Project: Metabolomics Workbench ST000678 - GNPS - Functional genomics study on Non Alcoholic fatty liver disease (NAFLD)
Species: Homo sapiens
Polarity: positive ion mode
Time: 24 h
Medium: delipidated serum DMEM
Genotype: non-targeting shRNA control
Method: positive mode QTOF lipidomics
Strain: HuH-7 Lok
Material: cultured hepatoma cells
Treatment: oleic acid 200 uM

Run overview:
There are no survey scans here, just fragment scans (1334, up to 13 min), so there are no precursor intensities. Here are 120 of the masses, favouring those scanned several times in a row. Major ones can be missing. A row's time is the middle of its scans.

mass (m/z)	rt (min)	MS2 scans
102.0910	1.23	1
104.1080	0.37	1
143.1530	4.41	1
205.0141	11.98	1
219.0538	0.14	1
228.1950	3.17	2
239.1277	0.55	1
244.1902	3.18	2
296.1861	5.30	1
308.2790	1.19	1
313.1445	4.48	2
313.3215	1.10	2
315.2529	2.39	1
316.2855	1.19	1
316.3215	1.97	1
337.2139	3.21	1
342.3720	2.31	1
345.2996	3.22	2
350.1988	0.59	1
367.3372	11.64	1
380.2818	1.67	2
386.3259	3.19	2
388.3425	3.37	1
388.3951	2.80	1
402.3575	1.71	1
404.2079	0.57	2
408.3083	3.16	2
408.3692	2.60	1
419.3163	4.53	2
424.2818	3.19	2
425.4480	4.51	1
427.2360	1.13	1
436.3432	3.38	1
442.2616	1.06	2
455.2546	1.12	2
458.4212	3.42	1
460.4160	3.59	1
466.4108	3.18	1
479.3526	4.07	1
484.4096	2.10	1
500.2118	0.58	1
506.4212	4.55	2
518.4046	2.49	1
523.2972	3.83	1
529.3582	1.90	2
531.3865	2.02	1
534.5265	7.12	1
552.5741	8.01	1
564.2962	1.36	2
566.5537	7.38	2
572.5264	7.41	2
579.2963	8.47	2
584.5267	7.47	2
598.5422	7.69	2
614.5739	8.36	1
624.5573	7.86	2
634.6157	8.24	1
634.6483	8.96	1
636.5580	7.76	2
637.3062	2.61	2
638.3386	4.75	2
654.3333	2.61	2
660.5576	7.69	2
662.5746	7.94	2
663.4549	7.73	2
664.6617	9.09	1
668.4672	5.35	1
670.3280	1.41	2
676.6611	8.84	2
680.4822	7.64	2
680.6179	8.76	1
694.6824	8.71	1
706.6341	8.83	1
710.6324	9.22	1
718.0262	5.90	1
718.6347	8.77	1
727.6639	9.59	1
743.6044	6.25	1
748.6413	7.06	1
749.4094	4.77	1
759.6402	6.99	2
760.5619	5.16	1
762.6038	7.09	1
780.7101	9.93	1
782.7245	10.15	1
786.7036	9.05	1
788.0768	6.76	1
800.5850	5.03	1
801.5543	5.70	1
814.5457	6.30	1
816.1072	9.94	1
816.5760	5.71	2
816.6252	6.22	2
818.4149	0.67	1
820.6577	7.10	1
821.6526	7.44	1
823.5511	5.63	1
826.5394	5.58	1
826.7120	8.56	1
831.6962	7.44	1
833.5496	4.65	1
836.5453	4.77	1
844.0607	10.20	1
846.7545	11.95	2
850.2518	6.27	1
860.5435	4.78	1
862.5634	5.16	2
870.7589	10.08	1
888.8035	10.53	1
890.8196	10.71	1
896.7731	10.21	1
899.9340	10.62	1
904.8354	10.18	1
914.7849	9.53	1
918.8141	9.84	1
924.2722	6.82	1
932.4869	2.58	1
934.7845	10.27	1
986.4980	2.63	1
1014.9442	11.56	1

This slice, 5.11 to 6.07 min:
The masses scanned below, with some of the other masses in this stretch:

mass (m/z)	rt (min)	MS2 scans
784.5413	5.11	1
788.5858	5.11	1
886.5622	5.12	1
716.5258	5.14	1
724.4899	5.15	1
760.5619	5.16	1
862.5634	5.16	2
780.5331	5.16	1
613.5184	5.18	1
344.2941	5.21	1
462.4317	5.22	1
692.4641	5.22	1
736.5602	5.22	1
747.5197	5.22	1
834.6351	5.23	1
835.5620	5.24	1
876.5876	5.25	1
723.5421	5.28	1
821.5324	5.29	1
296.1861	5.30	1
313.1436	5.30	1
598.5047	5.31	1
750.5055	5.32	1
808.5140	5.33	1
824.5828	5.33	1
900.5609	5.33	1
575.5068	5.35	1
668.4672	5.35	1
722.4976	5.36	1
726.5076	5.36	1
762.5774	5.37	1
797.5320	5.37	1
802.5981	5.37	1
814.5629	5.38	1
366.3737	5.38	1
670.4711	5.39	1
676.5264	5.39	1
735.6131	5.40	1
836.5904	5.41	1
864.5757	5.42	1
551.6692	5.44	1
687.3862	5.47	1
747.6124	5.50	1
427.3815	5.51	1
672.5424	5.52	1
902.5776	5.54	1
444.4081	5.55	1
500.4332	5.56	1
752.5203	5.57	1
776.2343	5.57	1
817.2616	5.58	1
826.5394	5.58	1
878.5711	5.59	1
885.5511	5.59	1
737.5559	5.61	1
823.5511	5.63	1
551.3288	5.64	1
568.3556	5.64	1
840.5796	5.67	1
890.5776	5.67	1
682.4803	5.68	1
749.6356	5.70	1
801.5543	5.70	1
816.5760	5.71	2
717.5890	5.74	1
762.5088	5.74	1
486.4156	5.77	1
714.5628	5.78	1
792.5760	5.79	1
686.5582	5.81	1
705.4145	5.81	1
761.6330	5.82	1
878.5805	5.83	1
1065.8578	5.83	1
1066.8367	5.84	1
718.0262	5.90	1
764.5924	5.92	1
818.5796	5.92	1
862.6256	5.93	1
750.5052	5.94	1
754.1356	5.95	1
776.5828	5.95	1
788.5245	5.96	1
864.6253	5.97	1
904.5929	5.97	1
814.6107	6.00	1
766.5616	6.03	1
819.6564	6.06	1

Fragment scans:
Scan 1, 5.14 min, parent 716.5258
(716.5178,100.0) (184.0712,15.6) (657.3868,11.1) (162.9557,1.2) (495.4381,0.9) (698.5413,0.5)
Tentative composition C39H75NO8P+. A better scan would help confirm this.

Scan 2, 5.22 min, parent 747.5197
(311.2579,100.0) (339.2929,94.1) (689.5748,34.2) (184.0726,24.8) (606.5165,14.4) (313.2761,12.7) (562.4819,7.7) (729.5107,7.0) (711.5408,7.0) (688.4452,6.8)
The ion is C40H76O10P+. A better scan would help confirm this.

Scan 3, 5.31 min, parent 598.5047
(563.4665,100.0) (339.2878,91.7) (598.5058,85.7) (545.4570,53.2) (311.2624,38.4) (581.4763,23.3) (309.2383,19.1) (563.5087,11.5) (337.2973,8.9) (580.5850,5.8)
Fragment formulas: 581.4763 C35H65O6+, 563.4665 C35H63O5+, 545.4570 C35H61O4+, 339.2878 C21H39O3+. The ion is C35H68NO6+.

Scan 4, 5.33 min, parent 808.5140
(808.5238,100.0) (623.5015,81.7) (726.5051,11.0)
Fragments are those of a phosphatidylserine. Mass fits PS 38:6, C44H74NO10P, as [M+H]+. Sum composition; the individual chains are not resolved.

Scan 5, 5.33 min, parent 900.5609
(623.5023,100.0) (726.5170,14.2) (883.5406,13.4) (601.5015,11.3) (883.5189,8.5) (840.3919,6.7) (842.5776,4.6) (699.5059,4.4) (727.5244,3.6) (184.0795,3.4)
Lipid: PI 38:6 (C47H79O13P, [M+NH4]+).

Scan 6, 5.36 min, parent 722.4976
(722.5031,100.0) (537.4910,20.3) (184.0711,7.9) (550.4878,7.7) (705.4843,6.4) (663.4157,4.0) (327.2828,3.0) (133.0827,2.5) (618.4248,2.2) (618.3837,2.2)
phosphatidylserine; PS 31:0; C37H72NO10P; [M+H]+. Sum composition; the individual chains are not resolved.

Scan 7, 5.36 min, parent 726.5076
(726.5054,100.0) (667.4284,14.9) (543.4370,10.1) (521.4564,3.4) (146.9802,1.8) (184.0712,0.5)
Lipid PC 30:1 (C38H74NO8P, [M+Na]+); chains and positions are not fixed.

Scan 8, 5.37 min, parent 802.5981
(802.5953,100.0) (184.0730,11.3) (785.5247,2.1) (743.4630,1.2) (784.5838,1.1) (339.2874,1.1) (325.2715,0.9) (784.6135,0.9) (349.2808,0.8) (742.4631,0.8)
Fragment formulas: 784.5838 C44H83NO8P+, 339.2874 C21H39O3+, 184.0730 C5H15NO4P+. Probably PC 36:2;O, C44H84NO9P, as [M+H]+.

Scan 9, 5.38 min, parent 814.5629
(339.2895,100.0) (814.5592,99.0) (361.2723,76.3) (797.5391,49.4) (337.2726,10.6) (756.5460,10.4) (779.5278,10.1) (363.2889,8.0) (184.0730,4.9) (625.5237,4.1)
Fragments: 361.2723 C23H37O3+, 339.2895 C21H39O3+. Likely formula C44H77O10P ([M+NH4]+, ion C44H81NO10P+).

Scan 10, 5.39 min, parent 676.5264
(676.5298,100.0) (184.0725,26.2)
Probably PC O-29:1, C37H74NO7P, as [M+H]+.

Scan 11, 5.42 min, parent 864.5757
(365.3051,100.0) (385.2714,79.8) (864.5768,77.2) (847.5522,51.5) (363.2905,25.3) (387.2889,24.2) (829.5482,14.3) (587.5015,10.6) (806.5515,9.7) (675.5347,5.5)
Peaks explained: 847.5522 C48H80O10P+, 365.3051 C23H41O3+, 363.2905 C23H39O3+. Tentative composition C48H83NO10P+.

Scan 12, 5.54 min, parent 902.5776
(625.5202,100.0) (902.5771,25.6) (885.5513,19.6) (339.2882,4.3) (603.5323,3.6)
Assigned ions: 885.5513 C47H82O13P+, 625.5202 C41H69O4+. Likely formula C47H81O13P ([M+NH4]+, ion C47H85NO13P+).

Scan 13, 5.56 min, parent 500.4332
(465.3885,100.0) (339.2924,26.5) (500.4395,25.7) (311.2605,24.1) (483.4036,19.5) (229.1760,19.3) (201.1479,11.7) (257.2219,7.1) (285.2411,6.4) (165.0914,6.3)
The ion is C29H58NO5+. A better scan would help confirm this.

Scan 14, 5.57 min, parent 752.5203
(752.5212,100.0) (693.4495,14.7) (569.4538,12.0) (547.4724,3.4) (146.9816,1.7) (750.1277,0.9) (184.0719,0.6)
Peaks explained: 693.4495 C37H67NaO8P+, 146.9816 C2H5NaO4P+. Likely formula C40H76NO8P ([M+Na]+, ion C40H76NNaO8P+).

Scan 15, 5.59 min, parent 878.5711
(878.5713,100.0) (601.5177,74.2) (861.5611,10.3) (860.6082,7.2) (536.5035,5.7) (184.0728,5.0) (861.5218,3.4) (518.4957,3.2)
Likely formula C45H81O13P ([M+NH4]+, ion C45H85NO13P+).

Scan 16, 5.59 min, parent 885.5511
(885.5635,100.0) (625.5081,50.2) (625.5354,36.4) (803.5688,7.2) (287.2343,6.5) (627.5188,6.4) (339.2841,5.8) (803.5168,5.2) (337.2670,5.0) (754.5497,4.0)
Appears at about the same time as scan 12, and together they fit one molecule, C47H81O13P, as [M+NH4]+ there and [M+H]+ here. That would make the ion C47H82O13P+.

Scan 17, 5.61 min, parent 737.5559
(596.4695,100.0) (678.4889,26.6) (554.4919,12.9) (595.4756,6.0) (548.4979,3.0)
A weak lead: SM 35:2;O2, C40H79N2O6P, [M+Na]+. A better scan would help confirm this.

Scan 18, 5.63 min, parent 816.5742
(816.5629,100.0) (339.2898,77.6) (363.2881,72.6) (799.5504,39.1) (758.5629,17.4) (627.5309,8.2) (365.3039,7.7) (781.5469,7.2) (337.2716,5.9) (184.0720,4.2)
Fragments: 363.2881 C23H39O3+, 339.2898 C21H39O3+. Likely formula C44H79O10P ([M+NH4]+, ion C44H83NO10P+). Class: Glycerophospholipids.

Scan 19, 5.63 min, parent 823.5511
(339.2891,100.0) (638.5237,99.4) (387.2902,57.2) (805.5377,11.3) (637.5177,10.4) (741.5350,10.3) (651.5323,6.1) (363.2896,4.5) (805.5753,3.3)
Fragments: 805.5377 C46H78O9P+, 387.2902 C25H39O3+, 363.2896 C23H39O3+, 339.2891 C21H39O3+. Likely formula C46H79O10P ([M+H]+, ion C46H80O10P+).

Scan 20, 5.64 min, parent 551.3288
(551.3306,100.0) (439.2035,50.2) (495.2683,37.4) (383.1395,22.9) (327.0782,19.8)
Fragments: 495.2683 C30H40O4P+, 439.2035 C26H32O4P+, 383.1395 C22H24O4P+, 327.0782 C18H16O4P+. [M+H]+ of C34H47O4P; best candidate, uncertain: bis(2,4-ditert-butylphenyl) phenyl phosphate, CC(C)(C)c1ccc(OP(=O)(Oc2ccccc2)Oc2ccc(C(C)(C)C)cc2C(C)(C)C)c(C(C)(C)C)c1.
Possible structures for C34H47O4P [M+H]+ (probability): bis(2,4-ditert-butylphenyl) phenyl phosphate, CC(C)(C)c1ccc(OP(=O)(Oc2ccccc2)Oc2ccc(C(C)(C)C)cc2C(C)(C)C)c(C(C)(C)C)c1 (55%); something else (45%)

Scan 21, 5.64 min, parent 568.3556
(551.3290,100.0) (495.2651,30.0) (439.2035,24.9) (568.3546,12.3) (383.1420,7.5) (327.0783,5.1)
Comes out with scan 20, and together they fit one molecule, C34H47O4P, as [M+H]+ there and [M+NH4]+ here. That would make the ion C34H51NO4P+.
Possible structures for C34H47O4P [M+NH4]+ (probability): bis(2,4-ditert-butylphenyl) phenyl phosphate, CC(C)(C)c1ccc(OP(=O)(Oc2ccccc2)Oc2ccc(C(C)(C)C)cc2C(C)(C)C)c(C(C)(C)C)c1 (22%); CC(C)(C)c1ccc(OP(=O)(Oc2ccc(C(C)(C)C)cc2)Oc2ccc(C(C)(C)C)cc2C(C)(C)C)cc1 (in silico) (12%); something else (66%)

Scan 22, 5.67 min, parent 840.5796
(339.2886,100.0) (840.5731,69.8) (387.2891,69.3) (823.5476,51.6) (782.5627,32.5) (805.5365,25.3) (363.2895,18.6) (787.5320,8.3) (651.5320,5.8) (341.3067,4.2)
Appears at about the same time as scan 19, and the two masses fit one molecule, C46H79O10P, as [M+H]+ there and [M+NH4]+ here. That would make the ion C46H83NO10P+.

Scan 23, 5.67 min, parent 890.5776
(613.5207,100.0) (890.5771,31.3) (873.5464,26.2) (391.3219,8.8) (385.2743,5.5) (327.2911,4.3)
Assigned product ions: 873.5464 C46H82O13P+, 613.5207 C40H69O4+, 391.3219 C25H43O3+. Lipid: PI 37:4 (C46H81O13P, [M+NH4]+).

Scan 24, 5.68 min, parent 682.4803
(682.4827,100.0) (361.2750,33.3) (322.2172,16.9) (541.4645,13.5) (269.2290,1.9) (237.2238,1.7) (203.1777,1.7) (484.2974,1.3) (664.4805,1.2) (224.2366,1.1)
Fragments: 361.2750 C23H37O3+, 322.2172 C22H28NO+. Tentative composition C38H69NO7P+.

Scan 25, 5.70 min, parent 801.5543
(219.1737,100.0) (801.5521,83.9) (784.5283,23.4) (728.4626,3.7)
Fragment formulas: 784.5283 C48H70N3O6+, 219.1737 C15H23O+. [M+NH4]+ of C48H69N3O6; best candidate, uncertain: Irganox 3114, CC(C)(C)c1cc(Cn2c(=O)n(Cc3cc(C(C)(C)C)c(O)c(C(C)(C)C)c3)c(=O)n(Cc3cc(C(C)(C)C)c(O)c(C(C)(C)C)c3)c2=O)cc(C(C)(C)C)c1O.
Possible structures for C48H69N3O6 [M+NH4]+ (probability): Irganox 3114, CC(C)(C)c1cc(Cn2c(=O)n(Cc3cc(C(C)(C)C)c(O)c(C(C)(C)C)c3)c(=O)n(Cc3cc(C(C)(C)C)c(O)c(C(C)(C)C)c3)c2=O)cc(C(C)(C)C)c1O (65%); something else (35%)

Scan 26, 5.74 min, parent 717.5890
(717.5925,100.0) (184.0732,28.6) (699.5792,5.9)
Fragments: 699.5792 C40H80N2O5P+, 184.0732 C5H15NO4P+. sphingomyelin; SM 35:1;O2; C40H81N2O6P; [M+H]+.

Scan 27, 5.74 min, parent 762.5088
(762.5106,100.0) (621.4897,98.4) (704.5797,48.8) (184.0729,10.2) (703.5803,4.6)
Fragment formulas: 621.4897 C41H65O4+, 184.0729 C5H15NO4P+. The ion is C43H73NO8P+.

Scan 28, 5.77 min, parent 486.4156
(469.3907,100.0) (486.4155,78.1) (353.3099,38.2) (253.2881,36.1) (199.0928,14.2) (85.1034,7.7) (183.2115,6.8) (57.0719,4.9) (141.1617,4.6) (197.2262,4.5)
Peaks explained: 469.3907 C28H53O5+, 253.2881 C18H37+, 197.2262 C14H29+, 183.2115 C13H27+. Likely formula C28H52O5 ([M+NH4]+, ion C28H56NO5+).

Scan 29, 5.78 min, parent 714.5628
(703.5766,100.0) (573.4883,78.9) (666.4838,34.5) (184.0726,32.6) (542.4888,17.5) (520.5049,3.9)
Tentative composition C38H79N2NaO6P+. What was isolated is the M+1 isotope of that ion.

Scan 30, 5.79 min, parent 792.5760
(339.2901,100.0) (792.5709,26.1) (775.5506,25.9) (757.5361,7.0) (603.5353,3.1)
Peaks explained: 775.5506 C42H80O10P+, 757.5361 C42H78O9P+, 339.2901 C21H39O3+. Likely formula C42H79O10P ([M+NH4]+, ion C42H83NO10P+).

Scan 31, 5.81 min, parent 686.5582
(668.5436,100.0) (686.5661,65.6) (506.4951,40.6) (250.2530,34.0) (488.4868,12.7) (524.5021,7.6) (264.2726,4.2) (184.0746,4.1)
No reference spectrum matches. No formula scored well. Losses from the precursor: H2O to 668.5436, C6H12O6 to 506.4951.

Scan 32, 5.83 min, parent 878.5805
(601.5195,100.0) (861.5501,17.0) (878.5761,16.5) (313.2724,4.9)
Likely formula C45H81O13P ([M+NH4]+, ion C45H85NO13P+).

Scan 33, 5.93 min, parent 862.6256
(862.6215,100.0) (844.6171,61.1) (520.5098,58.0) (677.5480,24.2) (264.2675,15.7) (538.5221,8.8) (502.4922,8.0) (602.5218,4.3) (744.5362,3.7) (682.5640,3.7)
Losses: H2O (water) to 844.6171, C6H12O6 (a hexose) to 682.5640. Marker ions: 264.2675 d18:1 sphingoid base. [M+H]+ of C46H87NO13. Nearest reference: Hex2Cer 18:1;O2/16:0; the fit is partial.

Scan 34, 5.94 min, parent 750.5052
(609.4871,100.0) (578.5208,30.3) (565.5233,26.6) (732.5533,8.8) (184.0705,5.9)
The ion is C42H73NO8P+.

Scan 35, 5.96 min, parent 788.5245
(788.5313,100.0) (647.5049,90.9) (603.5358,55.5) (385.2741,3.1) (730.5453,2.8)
Fragments: 647.5049 C43H67O4+, 603.5358 C39H71O4+. phosphatidylethanolamine; PE 40:8; C45H74NO8P; [M+H]+.

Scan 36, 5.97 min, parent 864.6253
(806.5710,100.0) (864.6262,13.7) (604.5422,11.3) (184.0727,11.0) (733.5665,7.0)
Tentative composition C46H88NO13+. What was isolated is the M+2 isotope of that ion.

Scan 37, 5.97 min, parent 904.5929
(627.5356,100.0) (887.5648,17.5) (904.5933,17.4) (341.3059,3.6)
Assigned ions: 887.5648 C47H84O13P+, 627.5356 C41H71O4+. Likely formula C47H83O13P ([M+NH4]+, ion C47H87NO13P+). Class: Glycerophospholipids.

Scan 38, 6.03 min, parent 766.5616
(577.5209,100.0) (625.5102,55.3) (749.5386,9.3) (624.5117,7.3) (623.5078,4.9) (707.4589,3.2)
Assigned ions: 624.5117 C37H71NO4P+, 577.5209 C37H69O4+. Fragments are those of a phosphatidylglycerol (or its isomer BMP). Mass fits PG 34:1, C40H77O10P, as [M+NH4]+.

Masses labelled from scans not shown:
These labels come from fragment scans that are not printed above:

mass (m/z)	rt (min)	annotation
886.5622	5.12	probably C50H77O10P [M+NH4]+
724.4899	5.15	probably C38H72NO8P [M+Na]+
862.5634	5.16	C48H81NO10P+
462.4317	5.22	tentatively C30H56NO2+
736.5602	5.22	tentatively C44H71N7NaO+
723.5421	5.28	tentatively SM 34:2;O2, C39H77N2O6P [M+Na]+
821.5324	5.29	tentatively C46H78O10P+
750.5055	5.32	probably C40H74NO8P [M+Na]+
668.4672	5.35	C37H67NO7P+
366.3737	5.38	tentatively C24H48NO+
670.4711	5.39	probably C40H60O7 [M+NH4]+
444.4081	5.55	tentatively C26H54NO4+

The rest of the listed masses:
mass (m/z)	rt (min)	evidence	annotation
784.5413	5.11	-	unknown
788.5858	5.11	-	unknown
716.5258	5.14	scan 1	tentatively C39H75NO8P+
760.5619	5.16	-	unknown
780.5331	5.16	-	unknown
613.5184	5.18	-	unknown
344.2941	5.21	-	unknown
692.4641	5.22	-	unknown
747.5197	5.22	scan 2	probably C40H76O10P+
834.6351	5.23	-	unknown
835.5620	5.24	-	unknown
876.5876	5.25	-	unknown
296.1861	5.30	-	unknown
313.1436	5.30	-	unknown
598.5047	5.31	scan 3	C35H68NO6+
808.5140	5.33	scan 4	PS 38:6, C44H74NO10P [M+H]+
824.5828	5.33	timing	probably [M+Na]+ of the molecule that gives 802.5981 (likely PC 36:2;O)
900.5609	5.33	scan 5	PI 38:6, C47H79O13P [M+NH4]+
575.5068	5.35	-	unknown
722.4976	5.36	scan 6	PS 31:0, C37H72NO10P [M+H]+
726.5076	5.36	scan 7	PC 30:1, C38H74NO8P [M+Na]+
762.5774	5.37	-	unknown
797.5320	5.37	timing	probably [M+H]+ of the molecule that gives 814.5629 (C44H77O10P)
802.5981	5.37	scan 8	likely PC 36:2;O, C44H84NO9P [M+H]+
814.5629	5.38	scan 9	probably C44H77O10P [M+NH4]+
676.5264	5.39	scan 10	likely PC O-29:1, C37H74NO7P [M+H]+
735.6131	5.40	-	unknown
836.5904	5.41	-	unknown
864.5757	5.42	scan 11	tentatively C48H83NO10P+
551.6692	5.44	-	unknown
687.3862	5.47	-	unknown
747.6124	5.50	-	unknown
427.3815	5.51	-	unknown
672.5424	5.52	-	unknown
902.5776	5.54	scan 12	probably C47H81O13P [M+NH4]+
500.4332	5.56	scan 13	probably C29H58NO5+
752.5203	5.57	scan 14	probably C40H76NO8P [M+Na]+
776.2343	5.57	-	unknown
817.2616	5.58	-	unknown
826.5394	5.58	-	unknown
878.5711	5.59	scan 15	probably C45H81O13P [M+NH4]+
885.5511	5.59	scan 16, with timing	probably [M+H]+ of the molecule that gives 902.5776 (C47H81O13P)
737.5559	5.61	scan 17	tentatively SM 35:2;O2, C40H79N2O6P [M+Na]+
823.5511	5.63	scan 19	probably C46H79O10P [M+H]+
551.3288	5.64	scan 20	tentatively bis(2,4-ditert-butylphenyl) phenyl phosphate, C34H47O4P [M+H]+, usually a lab contaminant
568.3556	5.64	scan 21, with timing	probably [M+NH4]+ of the molecule that gives 551.3288 (tentatively bis(2,4-ditert-butylphenyl) phenyl phosphate), usually a lab contaminant
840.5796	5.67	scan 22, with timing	probably [M+NH4]+ of the molecule that gives 823.5511 (C46H79O10P)
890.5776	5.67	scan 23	PI 37:4, C46H81O13P [M+NH4]+
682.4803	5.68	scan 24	tentatively C38H69NO7P+
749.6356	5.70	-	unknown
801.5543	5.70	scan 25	tentatively Irganox 3114, C48H69N3O6 [M+NH4]+, usually a lab contaminant
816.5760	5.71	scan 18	probably C44H79O10P [M+NH4]+
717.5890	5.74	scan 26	SM 35:1;O2, C40H81N2O6P [M+H]+
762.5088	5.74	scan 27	C43H73NO8P+
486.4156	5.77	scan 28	probably C28H52O5 [M+NH4]+
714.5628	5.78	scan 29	perhaps an isotope peak of C38H79N2NaO6P+
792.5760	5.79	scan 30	probably C42H79O10P [M+NH4]+
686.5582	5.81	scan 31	unknown
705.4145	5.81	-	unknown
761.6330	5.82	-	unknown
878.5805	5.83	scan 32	probably C45H81O13P [M+NH4]+
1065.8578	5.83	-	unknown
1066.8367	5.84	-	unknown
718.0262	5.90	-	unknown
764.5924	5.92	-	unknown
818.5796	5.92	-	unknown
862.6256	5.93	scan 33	tentatively Hex2Cer 18:1;O2/16:0 or an isomer, C46H87NO13 [M+H]+
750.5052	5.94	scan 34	C42H73NO8P+
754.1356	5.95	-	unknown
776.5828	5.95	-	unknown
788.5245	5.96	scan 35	PE 40:8, C45H74NO8P [M+H]+
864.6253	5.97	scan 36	perhaps an isotope peak of C46H88NO13+
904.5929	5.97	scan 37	probably C47H83O13P [M+NH4]+
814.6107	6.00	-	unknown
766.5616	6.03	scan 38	PG 34:1 or its isomer BMP, C40H77O10P [M+NH4]+
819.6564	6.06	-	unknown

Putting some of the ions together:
- At 5.37 min, 2 masses probably come from one molecule, likely PC 36:2;O (C44H84NO9P): 802.5981 [M+H]+ and 824.5828 [M+Na]+.
- At 5.38 min, 2 masses probably come from one molecule, C44H77O10P: 814.5629 [M+NH4]+ and 797.5320 [M+H]+.
- At 5.54 min, 2 masses probably come from one molecule, C47H81O13P: 902.5776 [M+NH4]+ and 885.5511 [M+H]+.
- At 5.63 min, 2 masses probably come from one molecule, C46H79O10P: 823.5511 [M+H]+ and 840.5796 [M+NH4]+.
- At 5.64 min, 2 masses probably come from one molecule, tentatively bis(2,4-ditert-butylphenyl) phenyl phosphate (C34H47O4P), usually a lab contaminant: 551.3288 [M+H]+ and 568.3556 [M+NH4]+.